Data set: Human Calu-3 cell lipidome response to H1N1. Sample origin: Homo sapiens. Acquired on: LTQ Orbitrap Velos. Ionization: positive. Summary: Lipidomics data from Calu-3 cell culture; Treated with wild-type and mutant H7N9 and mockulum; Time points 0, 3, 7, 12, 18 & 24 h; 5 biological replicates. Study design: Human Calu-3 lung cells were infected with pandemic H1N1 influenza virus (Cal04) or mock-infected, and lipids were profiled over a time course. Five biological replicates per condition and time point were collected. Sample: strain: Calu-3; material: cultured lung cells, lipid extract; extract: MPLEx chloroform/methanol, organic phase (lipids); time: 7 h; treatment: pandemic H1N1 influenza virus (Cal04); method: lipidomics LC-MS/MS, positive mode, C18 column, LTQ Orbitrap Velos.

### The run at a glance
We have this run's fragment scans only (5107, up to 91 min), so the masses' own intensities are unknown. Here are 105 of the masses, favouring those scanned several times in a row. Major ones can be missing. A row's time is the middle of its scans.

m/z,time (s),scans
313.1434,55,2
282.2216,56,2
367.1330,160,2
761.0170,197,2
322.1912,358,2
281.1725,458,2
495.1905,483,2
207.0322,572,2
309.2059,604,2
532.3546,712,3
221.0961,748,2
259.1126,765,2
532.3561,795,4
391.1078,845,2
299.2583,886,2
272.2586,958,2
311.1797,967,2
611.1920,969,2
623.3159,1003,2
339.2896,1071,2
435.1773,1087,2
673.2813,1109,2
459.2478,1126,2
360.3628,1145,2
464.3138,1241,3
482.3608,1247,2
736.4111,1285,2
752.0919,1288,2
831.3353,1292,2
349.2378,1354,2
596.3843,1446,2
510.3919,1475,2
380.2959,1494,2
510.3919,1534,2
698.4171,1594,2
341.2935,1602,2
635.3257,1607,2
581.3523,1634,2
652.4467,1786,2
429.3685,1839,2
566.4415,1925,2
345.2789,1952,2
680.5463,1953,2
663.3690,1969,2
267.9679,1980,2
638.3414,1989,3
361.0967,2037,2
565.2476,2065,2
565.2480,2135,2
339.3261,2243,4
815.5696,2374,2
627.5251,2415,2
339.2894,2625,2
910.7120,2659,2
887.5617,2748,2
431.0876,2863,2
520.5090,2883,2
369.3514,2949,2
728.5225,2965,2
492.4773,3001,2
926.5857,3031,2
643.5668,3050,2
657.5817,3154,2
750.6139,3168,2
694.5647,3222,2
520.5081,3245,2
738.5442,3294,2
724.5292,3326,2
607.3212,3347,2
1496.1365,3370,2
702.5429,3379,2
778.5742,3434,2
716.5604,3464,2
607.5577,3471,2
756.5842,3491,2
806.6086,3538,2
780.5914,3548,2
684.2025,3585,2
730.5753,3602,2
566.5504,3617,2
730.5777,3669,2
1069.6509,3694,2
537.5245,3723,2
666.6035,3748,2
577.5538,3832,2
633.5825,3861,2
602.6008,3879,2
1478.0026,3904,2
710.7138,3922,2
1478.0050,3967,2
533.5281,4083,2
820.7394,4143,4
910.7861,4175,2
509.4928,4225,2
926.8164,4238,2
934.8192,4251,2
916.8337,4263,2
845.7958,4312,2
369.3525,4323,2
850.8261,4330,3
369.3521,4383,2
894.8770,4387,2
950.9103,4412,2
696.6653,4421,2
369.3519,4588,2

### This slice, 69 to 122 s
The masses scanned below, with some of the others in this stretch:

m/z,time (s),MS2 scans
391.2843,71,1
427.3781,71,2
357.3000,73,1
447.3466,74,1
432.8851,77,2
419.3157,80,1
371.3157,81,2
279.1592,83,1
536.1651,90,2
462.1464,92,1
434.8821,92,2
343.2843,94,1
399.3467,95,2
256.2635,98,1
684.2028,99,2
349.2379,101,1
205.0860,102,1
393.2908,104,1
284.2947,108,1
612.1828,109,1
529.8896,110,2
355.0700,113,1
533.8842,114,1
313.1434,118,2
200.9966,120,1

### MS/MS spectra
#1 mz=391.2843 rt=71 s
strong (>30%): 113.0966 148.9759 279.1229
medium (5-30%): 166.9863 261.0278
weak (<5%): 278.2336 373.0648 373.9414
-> Ion formula probably C24H39O4+. Some main peaks are unassigned, so the spectrum may be mixed.

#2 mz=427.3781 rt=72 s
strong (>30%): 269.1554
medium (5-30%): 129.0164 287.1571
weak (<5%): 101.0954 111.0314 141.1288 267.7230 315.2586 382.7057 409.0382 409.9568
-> Ion formula probably C26H51O4+. Some main peaks are unassigned, so the spectrum may be mixed.

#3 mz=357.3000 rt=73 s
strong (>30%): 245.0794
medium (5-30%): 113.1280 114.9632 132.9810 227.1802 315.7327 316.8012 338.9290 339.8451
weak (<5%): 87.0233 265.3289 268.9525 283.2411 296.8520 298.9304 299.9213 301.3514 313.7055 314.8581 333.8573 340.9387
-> Composition C21H41O4+; not identified further. A better scan would help confirm this. Some main peaks are unassigned, so the spectrum may be mixed.

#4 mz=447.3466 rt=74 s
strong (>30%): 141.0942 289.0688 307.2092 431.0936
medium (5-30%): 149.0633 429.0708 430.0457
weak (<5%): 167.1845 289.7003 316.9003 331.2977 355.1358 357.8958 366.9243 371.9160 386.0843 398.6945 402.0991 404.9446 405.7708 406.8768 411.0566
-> Ion formula probably C28H47O4+. Some main peaks are unassigned, so the spectrum may be mixed.

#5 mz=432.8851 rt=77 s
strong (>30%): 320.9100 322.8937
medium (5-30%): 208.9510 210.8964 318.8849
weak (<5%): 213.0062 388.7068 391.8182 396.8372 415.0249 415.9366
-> Reads as inorganic or metal-containing ion. (p = 0.65)

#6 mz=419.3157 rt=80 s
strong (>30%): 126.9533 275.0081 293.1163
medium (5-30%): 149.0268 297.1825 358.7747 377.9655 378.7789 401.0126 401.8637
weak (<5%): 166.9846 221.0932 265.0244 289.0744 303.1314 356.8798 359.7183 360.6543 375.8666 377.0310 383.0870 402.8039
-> Ion formula probably C26H43O4+. A better scan would help confirm this. Some main peaks are unassigned, so the spectrum may be mixed.

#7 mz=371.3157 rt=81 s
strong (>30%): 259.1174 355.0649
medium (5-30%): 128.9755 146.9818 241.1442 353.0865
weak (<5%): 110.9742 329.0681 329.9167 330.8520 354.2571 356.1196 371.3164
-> Composition C22H43O4+; not identified further. A better scan would help confirm this. Some main peaks are unassigned, so the spectrum may be mixed.

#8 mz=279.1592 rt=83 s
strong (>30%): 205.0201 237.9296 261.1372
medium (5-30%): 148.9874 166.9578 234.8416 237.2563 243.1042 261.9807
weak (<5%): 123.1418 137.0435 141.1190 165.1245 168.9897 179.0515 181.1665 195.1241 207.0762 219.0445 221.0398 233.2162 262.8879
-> Ion formula probably C16H23O4+. A better scan would help confirm this. Some main peaks are unassigned, so the spectrum may be mixed.

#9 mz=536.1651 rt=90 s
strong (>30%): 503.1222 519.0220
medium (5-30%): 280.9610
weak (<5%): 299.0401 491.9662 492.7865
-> Reads as siloxane background ion. A better scan would help confirm this. (p = 0.93)

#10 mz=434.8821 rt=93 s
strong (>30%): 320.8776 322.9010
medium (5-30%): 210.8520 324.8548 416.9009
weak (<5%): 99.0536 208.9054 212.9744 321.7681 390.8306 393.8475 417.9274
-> Reads as inorganic or metal-containing ion. A better scan would help confirm this. (p = 0.78)

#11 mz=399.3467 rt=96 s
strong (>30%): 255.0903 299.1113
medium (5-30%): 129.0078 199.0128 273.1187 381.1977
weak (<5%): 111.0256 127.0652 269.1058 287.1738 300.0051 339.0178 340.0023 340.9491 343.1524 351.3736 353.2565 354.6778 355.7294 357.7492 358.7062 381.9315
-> Ion formula probably C24H47O4+. A better scan would help confirm this. Some main peaks are unassigned, so the spectrum may be mixed.

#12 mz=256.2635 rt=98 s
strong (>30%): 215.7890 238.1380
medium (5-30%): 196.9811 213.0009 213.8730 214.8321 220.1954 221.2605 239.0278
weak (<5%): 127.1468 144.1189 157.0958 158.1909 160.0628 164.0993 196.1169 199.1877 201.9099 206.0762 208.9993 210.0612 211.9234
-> Ion formula probably C16H34NO+. Some main peaks are unassigned, so the spectrum may be mixed.

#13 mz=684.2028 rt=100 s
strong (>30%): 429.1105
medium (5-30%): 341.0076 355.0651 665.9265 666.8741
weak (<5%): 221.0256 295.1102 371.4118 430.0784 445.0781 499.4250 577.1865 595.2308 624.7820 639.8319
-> Reads as siloxane background ion. A better scan would help confirm this. (p = 0.93)

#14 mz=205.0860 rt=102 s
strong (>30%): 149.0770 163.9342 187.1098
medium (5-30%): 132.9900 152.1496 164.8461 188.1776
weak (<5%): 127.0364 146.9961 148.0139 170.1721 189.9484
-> Reads as inorganic or metal-containing ion. A better scan would help confirm this. (p = 0.67)

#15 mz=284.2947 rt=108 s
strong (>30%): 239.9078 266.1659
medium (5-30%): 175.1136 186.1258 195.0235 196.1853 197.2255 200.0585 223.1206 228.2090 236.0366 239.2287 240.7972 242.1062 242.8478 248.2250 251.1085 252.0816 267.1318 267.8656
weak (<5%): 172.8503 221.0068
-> Ion formula probably C18H38NO+.

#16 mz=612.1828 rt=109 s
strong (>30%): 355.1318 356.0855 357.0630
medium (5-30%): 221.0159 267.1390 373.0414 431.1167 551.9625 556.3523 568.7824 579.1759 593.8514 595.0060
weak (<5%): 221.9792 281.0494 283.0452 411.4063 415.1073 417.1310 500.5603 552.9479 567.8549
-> Reads as siloxane background ion. A better scan would help confirm this. (p = 0.93)

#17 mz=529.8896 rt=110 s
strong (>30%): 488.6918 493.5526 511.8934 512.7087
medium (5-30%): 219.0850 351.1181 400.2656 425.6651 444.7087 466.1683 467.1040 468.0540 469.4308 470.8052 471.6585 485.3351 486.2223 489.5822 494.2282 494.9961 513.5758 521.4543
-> Reads as inorganic or metal-containing ion. A better scan would help confirm this. (p = 0.78)

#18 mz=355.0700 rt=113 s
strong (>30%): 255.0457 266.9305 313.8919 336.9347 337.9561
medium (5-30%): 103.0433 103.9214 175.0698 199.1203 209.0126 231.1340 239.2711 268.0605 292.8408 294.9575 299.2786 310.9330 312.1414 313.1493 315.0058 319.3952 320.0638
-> Reads as siloxane background ion. A better scan would help confirm this. (p = 0.93)

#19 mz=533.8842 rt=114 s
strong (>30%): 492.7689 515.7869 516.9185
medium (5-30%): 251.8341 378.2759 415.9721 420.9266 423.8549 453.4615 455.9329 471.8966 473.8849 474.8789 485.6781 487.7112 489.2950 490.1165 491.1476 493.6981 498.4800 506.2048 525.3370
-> Reads as inorganic or metal-containing ion. (p = 0.65)

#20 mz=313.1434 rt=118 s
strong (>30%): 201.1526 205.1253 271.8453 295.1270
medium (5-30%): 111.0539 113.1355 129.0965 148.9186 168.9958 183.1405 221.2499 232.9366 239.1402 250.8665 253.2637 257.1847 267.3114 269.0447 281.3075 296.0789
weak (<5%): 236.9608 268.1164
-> Ion formula probably C19H21O4+. A better scan would help confirm this. Some main peaks are unassigned, so the spectrum may be mixed.

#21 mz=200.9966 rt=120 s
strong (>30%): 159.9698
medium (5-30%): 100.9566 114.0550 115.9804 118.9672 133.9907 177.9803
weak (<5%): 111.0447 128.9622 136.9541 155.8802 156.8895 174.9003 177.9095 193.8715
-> Reads as inorganic or metal-containing ion. (p = 0.80)

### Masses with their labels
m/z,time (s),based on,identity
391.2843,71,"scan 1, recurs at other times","tentatively C24H39O4+ (the spectrum may be mixed) (perhaps background, or a peak's tail)"
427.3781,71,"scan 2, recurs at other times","tentatively C26H51O4+ (the spectrum may be mixed) (perhaps background, or a peak's tail)"
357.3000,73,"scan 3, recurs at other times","probably C21H41O4+ (the spectrum may be mixed) (perhaps background, or a peak's tail)"
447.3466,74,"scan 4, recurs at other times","tentatively C28H47O4+ (the spectrum may be mixed) (perhaps background, or a peak's tail)"
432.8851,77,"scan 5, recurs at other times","probably an inorganic or metal-containing ion (perhaps background, or a peak's tail)"
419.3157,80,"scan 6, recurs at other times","tentatively C26H43O4+ (the spectrum may be mixed) (perhaps background, or a peak's tail)"
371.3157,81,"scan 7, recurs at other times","probably C22H43O4+ (the spectrum may be mixed) (perhaps background, or a peak's tail)"
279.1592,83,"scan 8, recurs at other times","tentatively C16H23O4+ (the spectrum may be mixed) (perhaps background, or a peak's tail)"
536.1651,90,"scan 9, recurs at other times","probably a siloxane background ion (perhaps background, or a peak's tail)"
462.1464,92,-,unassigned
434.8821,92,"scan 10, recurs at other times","probably an inorganic or metal-containing ion (perhaps background, or a peak's tail)"
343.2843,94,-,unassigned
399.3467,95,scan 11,tentatively C24H47O4+ (the spectrum may be mixed)
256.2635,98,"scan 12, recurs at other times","tentatively C16H34NO+ (the spectrum may be mixed) (perhaps background, or a peak's tail)"
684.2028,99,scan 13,probably a siloxane background ion
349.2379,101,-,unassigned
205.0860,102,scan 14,probably an inorganic or metal-containing ion
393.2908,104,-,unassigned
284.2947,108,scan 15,tentatively C18H38NO+
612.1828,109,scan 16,probably a siloxane background ion
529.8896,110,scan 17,probably an inorganic or metal-containing ion
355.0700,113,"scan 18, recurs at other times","probably a siloxane background ion (perhaps background, or a peak's tail)"
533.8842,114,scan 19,probably an inorganic or metal-containing ion
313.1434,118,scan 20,tentatively C19H21O4+ (the spectrum may be mixed)
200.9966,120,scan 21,probably an inorganic or metal-containing ion